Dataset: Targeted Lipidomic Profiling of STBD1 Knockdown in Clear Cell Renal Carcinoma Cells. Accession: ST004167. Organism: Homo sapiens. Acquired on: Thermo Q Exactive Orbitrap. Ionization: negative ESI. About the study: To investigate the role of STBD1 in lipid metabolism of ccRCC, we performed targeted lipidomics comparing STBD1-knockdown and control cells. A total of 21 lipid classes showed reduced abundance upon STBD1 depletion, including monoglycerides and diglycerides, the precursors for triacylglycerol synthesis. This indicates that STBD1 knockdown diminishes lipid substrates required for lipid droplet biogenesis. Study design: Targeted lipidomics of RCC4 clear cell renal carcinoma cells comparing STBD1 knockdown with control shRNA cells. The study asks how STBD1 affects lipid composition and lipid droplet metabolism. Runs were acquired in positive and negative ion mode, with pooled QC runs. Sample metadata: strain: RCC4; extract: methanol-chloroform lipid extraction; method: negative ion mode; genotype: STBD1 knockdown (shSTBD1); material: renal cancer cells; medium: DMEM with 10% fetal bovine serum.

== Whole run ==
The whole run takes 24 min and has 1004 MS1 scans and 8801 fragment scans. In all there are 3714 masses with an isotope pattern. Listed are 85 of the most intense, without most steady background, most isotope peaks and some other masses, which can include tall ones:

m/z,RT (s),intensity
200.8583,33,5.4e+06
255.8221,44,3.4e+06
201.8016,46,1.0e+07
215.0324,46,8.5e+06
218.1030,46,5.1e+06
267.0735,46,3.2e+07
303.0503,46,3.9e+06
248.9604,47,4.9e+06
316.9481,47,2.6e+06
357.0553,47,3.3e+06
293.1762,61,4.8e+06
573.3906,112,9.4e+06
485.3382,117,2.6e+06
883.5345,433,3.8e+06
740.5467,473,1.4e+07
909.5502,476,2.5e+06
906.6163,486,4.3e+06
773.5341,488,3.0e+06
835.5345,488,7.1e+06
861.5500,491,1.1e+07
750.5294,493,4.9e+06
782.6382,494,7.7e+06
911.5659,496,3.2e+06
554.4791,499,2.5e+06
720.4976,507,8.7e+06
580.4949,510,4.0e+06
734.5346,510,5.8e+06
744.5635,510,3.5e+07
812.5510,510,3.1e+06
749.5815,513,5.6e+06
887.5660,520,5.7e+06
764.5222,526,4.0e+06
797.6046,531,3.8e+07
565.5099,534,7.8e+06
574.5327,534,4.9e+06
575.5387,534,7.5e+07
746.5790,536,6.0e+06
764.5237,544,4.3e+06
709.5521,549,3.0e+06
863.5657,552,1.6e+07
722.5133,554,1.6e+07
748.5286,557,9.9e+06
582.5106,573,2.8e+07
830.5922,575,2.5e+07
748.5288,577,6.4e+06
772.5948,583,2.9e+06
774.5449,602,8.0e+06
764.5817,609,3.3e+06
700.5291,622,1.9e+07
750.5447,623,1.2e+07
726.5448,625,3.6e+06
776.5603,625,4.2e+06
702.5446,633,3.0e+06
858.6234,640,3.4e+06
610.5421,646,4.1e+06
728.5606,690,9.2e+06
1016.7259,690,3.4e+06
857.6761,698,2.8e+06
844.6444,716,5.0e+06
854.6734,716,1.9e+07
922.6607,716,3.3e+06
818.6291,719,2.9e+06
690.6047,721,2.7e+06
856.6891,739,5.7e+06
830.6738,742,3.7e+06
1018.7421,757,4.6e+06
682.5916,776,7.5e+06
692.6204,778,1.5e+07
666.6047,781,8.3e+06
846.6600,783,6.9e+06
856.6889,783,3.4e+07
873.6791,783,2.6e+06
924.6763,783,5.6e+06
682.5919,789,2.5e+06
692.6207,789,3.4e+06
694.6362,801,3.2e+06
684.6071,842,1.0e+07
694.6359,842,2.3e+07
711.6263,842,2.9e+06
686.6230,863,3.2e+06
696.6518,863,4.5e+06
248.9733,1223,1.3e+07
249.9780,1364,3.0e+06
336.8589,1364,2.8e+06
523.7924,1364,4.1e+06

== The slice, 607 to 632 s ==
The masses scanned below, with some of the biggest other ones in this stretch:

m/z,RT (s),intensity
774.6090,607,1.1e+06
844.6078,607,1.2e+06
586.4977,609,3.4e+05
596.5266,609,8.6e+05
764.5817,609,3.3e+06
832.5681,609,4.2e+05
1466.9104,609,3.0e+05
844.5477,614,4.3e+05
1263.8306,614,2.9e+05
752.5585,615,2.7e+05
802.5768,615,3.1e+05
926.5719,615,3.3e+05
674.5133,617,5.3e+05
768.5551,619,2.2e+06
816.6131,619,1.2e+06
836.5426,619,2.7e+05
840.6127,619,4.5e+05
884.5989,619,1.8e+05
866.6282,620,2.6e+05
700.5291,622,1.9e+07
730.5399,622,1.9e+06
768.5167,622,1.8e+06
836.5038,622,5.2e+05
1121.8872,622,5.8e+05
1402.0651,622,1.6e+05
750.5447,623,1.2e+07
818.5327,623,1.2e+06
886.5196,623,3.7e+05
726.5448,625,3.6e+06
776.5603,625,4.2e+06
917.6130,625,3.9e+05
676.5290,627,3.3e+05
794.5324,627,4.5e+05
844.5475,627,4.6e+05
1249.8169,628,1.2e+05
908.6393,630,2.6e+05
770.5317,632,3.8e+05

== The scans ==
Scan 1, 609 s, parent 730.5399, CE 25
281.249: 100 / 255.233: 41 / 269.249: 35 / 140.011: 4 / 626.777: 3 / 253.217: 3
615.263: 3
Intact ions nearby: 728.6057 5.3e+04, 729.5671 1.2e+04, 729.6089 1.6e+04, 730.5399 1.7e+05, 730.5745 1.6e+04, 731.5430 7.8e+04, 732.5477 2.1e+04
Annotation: phosphatidylethanolamine; PE 17:0_18:1; C40H78NO8P; [M-H]-.
Assigned peaks:
m/z 255.233 C16H31O2-
m/z 269.249 C17H33O2-
m/z 281.249 C18H33O2-

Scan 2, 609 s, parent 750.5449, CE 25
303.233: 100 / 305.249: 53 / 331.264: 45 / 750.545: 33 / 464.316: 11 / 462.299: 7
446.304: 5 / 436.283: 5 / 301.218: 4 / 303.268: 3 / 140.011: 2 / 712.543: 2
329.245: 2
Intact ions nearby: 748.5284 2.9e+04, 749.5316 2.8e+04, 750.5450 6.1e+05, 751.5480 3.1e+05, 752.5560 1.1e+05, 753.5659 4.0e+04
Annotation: Ion C43H77NO7P-, likely [M-H]- of C43H78NO7P; structure open. Estimated probability 0.97. Class: Glycerophospholipids.
Assigned peaks:
m/z 303.233 C20H31O2-
m/z 305.249 C20H33O2-
m/z 331.264 C22H35O2-
m/z 436.283 C21H43NO6P-
m/z 446.304 C23H45NO5P-
m/z 462.299 C23H45NO6P-
m/z 750.545 C43H77NO7P- precursor

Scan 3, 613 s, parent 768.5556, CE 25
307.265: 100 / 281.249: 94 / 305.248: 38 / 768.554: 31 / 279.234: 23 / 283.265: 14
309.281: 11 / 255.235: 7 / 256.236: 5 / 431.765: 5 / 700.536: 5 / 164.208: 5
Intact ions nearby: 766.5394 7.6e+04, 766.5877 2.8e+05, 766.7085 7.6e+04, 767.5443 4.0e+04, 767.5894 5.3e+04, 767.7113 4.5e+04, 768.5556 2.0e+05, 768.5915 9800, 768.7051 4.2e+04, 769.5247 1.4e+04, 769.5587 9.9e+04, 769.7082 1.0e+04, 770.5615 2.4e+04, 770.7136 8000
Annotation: Ion C43H79NO8P-, likely [M-H]- of C43H80NO8P; structure open. Estimated probability 0.96. Class: Glycerophospholipids.
Assigned peaks:
m/z 279.234 C18H31O2-
m/z 281.249 C18H33O2-
m/z 283.265 C18H35O2-
m/z 305.248 C20H33O2-
m/z 307.265 C20H35O2-
m/z 768.554 C43H79NO8P- precursor

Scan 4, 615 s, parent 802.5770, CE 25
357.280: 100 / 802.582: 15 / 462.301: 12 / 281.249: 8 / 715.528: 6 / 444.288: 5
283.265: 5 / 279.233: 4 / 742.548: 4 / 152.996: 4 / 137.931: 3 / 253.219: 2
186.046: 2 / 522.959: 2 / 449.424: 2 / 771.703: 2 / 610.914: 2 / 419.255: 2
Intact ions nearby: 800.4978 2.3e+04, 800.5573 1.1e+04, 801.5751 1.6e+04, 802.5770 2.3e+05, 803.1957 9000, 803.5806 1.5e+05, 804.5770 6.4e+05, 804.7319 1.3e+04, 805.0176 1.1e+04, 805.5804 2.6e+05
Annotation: Ion C47H81NO7P-, likely [M-H]- of C47H82NO7P; structure open. Estimated probability 0.95. Class: Glycerophospholipids.
Assigned peaks:
m/z 279.233 C18H31O2-
m/z 281.249 C18H33O2-
m/z 283.265 C18H35O2-
m/z 357.280 C24H37O2-
m/z 444.288 C23H43NO5P-
m/z 802.582 C47H81NO7P- precursor

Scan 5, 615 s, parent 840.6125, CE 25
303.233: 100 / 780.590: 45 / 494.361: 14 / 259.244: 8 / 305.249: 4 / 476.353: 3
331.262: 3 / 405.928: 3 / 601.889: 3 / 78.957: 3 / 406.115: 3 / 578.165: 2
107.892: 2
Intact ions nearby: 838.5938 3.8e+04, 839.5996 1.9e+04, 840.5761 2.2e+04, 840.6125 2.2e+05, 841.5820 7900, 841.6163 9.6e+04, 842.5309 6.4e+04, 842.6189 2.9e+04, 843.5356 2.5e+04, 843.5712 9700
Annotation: Ion C47H87NO9P-, likely [M+HCOO]- of C46H86NO7P; structure open. Estimated probability 0.99. Class: Glycerophospholipids.
Assigned peaks:
m/z 303.233 C20H31O2-
m/z 494.361 C25H53NO6P-
m/z 780.590 C45H83NO7P- (loss of C2H4O2)

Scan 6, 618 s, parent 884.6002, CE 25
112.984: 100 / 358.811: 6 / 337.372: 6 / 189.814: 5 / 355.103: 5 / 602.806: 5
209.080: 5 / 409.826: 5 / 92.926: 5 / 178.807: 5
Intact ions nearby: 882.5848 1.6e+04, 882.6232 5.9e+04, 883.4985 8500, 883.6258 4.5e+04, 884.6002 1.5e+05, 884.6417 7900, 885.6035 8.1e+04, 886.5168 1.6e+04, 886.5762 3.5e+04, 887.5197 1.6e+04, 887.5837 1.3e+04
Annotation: Tentative composition C46H88NNaO11P-. Another ion of the same compound would help confirm this.

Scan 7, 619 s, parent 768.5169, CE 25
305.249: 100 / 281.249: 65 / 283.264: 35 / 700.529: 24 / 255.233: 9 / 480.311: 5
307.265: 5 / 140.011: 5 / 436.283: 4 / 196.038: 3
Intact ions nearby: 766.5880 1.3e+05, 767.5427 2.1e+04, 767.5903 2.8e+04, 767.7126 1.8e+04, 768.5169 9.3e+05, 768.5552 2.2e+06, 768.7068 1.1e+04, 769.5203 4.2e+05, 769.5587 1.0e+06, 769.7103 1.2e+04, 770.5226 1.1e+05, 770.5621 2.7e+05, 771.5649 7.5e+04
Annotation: Lipid PE O-34:2 (C39H76NO7P, [M-H+HCOONa]-); chains and positions are not fixed. Another ion of the same compound would help confirm this. Estimated probability 0.90.
Assigned peaks:
m/z 255.233 C16H31O2-
m/z 281.249 C18H33O2-
m/z 283.264 C18H35O2-
m/z 305.249 C20H33O2-
m/z 307.265 C20H35O2-
m/z 436.283 C21H43NO6P-
m/z 700.529 C39H75NO7P- (loss of CHNaO2)

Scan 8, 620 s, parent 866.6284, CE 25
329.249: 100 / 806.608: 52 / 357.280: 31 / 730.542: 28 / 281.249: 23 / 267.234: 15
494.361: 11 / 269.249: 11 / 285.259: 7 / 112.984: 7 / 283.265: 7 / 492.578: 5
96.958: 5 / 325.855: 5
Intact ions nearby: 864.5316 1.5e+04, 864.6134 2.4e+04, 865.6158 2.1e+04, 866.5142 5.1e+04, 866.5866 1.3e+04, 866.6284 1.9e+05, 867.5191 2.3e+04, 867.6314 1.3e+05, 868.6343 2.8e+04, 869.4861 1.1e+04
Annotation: Ion C49H89NO9P-, likely [M+HCOO]- of C48H88NO7P; structure open. Estimated probability 0.92. Class: Glycerophospholipids.
Assigned peaks:
m/z 267.234 C17H31O2-
m/z 269.249 C17H33O2-
m/z 281.249 C18H33O2-
m/z 283.265 C18H35O2-
m/z 285.259 C21H33-
m/z 329.249 C22H33O2-
m/z 357.280 C24H37O2-
m/z 494.361 C25H53NO6P-
m/z 730.542 C47H72NO5-
m/z 806.608 C47H85NO7P- (loss of C2H4O2)

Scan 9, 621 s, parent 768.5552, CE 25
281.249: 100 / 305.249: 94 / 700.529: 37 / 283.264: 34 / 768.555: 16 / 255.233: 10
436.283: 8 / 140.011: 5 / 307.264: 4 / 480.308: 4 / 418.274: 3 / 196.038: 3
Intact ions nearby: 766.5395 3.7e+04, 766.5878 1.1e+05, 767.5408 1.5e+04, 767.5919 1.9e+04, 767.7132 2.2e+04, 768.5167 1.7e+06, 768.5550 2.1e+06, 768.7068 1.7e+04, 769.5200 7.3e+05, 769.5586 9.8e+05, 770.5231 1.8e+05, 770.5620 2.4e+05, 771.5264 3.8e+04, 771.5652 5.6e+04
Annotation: PE 18:0_20:3, C43H80NO8P, [M-H]-; phosphatidylethanolamine by its class-specific fragments.
Assigned peaks:
m/z 140.011 C2H7NO4P-
m/z 255.233 C16H31O2-
m/z 281.249 C18H33O2-
m/z 283.264 C18H35O2-
m/z 305.249 C20H33O2-
m/z 307.264 C20H35O2-
m/z 436.283 C21H43NO6P-
m/z 480.308 C23H47NO7P-
m/z 700.529 C39H75NO7P- (loss of C4H4O)
m/z 768.555 C43H79NO8P- precursor

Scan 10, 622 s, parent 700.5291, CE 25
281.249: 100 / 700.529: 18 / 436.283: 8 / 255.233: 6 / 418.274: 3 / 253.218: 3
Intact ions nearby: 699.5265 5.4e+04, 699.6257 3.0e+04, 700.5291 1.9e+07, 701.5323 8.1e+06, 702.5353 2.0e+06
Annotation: Elutes with scan 7, and the two masses fit one molecule, C39H76NO7P, as [M-H+HCOONa]- there and [M-H]- here. The ion is then C39H75NO7P-.
Assigned peaks:
m/z 255.233 C16H31O2-
m/z 281.249 C18H33O2-
m/z 436.283 C21H43NO6P-
m/z 700.529 C39H75NO7P- precursor

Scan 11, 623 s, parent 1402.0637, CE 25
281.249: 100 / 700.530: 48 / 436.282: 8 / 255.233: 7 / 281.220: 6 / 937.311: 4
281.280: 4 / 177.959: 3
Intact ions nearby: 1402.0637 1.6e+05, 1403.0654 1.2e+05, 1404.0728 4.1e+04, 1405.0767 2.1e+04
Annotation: Elutes with scan 7, and together they fit one molecule, C39H76NO7P, as [M-H+HCOONa]- there and [2M-H]- here. That would make the ion C78H151N2O14P2-.
Assigned peaks:
m/z 255.233 C16H31O2-
m/z 281.249 C18H33O2-

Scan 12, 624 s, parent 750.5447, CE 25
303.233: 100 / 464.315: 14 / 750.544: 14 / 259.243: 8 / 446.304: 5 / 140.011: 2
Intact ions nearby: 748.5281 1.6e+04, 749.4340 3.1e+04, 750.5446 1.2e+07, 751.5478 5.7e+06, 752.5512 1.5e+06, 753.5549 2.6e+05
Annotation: The ion is C43H77NO7P-. Estimated probability 1.00. Class: Glycerophospholipids.
Assigned peaks:
m/z 259.243 C19H31-
m/z 303.233 C20H31O2-
m/z 446.304 C23H45NO5P-
m/z 464.315 C23H47NO6P-
m/z 750.544 C43H77NO7P- precursor

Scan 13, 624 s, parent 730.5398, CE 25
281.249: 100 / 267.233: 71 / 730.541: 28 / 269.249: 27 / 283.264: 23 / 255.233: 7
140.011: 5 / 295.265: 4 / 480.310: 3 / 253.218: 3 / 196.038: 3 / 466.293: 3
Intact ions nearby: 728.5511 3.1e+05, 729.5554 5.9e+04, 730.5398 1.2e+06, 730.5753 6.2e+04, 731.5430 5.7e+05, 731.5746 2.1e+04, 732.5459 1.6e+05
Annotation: [M-H]- of PE 35:1, C40H78NO8P (rule-based lipid annotation).
Assigned peaks:
m/z 140.011 C2H7NO4P-
m/z 255.233 C16H31O2-
m/z 267.233 C17H31O2-
m/z 269.249 C17H33O2-
m/z 281.249 C18H33O2-
m/z 283.264 C18H35O2-
m/z 730.541 C40H77NO8P- precursor

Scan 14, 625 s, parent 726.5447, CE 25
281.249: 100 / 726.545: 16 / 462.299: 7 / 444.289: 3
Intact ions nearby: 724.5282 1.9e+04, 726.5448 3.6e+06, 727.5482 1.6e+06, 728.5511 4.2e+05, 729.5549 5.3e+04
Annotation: Lipid PE O-36:3 (C41H78NO7P, [M-H]-); chains and positions are not fixed. Estimated probability 0.98.
Assigned peaks:
m/z 281.249 C18H33O2-
m/z 462.299 C23H45NO6P-
m/z 726.545 C41H77NO7P- precursor

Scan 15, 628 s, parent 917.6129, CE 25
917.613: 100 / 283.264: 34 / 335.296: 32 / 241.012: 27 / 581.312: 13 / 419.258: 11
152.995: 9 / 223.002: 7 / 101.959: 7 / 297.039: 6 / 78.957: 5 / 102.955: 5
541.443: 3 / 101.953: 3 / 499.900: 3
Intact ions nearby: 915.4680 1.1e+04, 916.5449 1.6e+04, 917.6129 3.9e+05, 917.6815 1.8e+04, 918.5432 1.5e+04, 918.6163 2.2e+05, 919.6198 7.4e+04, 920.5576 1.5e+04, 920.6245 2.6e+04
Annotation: The fragments point to phosphatidylinositol: PI 18:0_22:2, C49H91O13P, [M-H]-.
Assigned peaks:
m/z 152.995 C3H6O5P-
m/z 223.002 C6H8O7P-
m/z 241.012 C6H10O8P-
m/z 283.264 C18H35O2-
m/z 297.039 C9H14O9P-
m/z 335.296 C22H39O2-
m/z 419.258 C28H35O3-
m/z 917.613 C49H90O13P- precursor

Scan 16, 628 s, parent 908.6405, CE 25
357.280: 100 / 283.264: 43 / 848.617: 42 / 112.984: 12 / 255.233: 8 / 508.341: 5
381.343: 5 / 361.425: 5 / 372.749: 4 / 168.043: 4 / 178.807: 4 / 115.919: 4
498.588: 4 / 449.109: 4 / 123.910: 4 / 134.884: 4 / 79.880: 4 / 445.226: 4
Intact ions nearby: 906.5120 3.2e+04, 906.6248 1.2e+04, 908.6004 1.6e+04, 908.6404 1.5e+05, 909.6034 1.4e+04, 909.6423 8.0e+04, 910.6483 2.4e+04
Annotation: phosphatidylcholine; PC 18:0_24:5; C50H90NO8P; [M+HCOO]-.
Assigned peaks:
m/z 168.043 C4H11NO4P-
m/z 255.233 C16H31O2-
m/z 283.264 C18H35O2-
m/z 357.280 C24H37O2-
m/z 508.341 C25H51NO7P-
m/z 848.617 C49H87NO8P- (loss of C2H4O2)

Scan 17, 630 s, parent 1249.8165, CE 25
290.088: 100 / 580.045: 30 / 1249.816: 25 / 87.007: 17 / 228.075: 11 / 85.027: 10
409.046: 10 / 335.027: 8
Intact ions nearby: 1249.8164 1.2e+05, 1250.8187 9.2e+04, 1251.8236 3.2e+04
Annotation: Tentatively GM3 d18:1/23:0, CCCCCCCCCCCCCC=CC(O)C(COC1OC(CO)C(OC2OC(CO)C(O)C(OC3(C(=O)O)CC(O)C(NC(C)=O)C(C(O)C(O)CO)O3)C2O)C(O)C1O)NC(=O)CCCCCCCCCCCCCCCCCCCCCC or a related isomer (C64H118N2O21, [M-H]-). Estimated probability 0.51.
Assigned peaks:
m/z 228.075 C9H12N2O5-•
m/z 290.088 C11H16NO8-
m/z 1249.816 C64H117N2O21- precursor
Possible structures for C64H118N2O21 [M-H]- (probability):
GM3 d18:1/23:0, CCCCCCCCCCCCCC=CC(O)C(COC1OC(CO)C(OC2OC(CO)C(O)C(OC3(C(=O)O)CC(O)C(NC(C)=O)C(C(O)C(O)CO)O3)C2O)C(O)C1O)NC(=O)CCCCCCCCCCCCCCCCCCCCCC 42%
GM3 d20:1/21:0, CCCCCCCCCCCCCCCC=CC(O)C(COC1OC(CO)C(OC2OC(CO)C(O)C(OC3(C(=O)O)CC(O)C(NC(C)=O)C(C(O)C(O)CO)O3)C2O)C(O)C1O)NC(=O)CCCCCCCCCCCCCCCCCCCC 21%
not listed 37%

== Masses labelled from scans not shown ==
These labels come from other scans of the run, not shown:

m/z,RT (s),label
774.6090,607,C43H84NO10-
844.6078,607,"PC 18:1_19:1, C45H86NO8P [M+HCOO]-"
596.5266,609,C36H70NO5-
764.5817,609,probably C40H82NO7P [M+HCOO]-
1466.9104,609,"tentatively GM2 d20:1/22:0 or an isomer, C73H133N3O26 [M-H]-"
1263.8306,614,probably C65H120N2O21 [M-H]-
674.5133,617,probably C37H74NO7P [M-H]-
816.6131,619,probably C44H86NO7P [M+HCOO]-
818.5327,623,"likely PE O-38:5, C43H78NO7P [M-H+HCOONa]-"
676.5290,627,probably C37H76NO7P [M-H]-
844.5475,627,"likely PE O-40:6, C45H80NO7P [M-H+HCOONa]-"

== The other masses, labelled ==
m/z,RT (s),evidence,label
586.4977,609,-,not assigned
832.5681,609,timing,probably [M+HCOO+HCOONa]- of the molecule that gives 764.5817 (C40H82NO7P)
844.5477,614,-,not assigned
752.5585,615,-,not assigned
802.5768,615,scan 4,probably C47H82NO7P [M-H]-
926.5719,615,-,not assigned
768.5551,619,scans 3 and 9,"PE 18:0_20:3, C43H80NO8P [M-H]-"
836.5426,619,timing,probably [M-H+HCOONa]- of the molecule that gives 768.5551 (PE 18:0_20:3)
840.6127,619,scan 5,probably C46H86NO7P [M+HCOO]-
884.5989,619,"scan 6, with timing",probably [M+HCOO+HCOONa]- of the molecule that gives 816.6131 (C44H86NO7P)
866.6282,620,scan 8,probably C48H88NO7P [M+HCOO]-
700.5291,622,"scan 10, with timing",probably [M-H]- of the molecule that gives 768.5167 (likely PE O-34:2)
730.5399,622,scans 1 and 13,"PE 17:0_18:1, C40H78NO8P [M-H]-"
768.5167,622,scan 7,"likely PE O-34:2, C39H76NO7P [M-H+HCOONa]-"
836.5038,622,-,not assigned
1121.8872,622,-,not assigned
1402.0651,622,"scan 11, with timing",probably [2M-H]- of the molecule that gives 768.5167 (likely PE O-34:2)
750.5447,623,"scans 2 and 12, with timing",probably [M-H]- of the molecule that gives 818.5327 (likely PE O-38:5)
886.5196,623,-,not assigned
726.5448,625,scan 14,"PE O-36:3, C41H78NO7P [M-H]-"
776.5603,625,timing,probably [M-H]- of the molecule that gives 844.5475 (likely PE O-40:6)
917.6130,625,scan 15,"PI 18:0_22:2, C49H91O13P [M-H]-"
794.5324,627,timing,probably [M-H+HCOONa]- of the molecule that gives 726.5448 (PE O-36:3)
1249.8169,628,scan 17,"tentatively GM3 d18:1/23:0 or an isomer, C64H118N2O21 [M-H]-"
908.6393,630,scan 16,"PC 18:0_24:5, C50H90NO8P [M+HCOO]-"
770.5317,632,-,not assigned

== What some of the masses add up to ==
- At 609 s, 2 masses probably come from one molecule, C40H82NO7P: 764.5817 [M+HCOO]- and 832.5681 [M+HCOO+HCOONa]-.
- At 619 s, 2 masses probably come from one molecule, PE 18:0_20:3 (C43H80NO8P): 768.5551 [M-H]- and 836.5426 [M-H+HCOONa]-.
- At 619 s, 2 masses probably come from one molecule, C44H86NO7P: 816.6131 [M+HCOO]- and 884.5989 [M+HCOO+HCOONa]-.
- At 622 s, 3 masses probably come from one molecule, likely PE O-34:2 (C39H76NO7P): 768.5167 [M-H+HCOONa]-, 700.5291 [M-H]- and 1402.0651 [2M-H]-.
- At 623 s, 2 masses probably come from one molecule, likely PE O-38:5 (C43H78NO7P): 818.5327 [M-H+HCOONa]- and 750.5447 [M-H]-.
- At 625 s, 2 masses probably come from one molecule, PE O-36:3 (C41H78NO7P): 726.5448 [M-H]- and 794.5324 [M-H+HCOONa]-.
- At 627 s, 2 masses probably come from one molecule, likely PE O-40:6 (C45H80NO7P): 844.5475 [M-H+HCOONa]- and 776.5603 [M-H]-.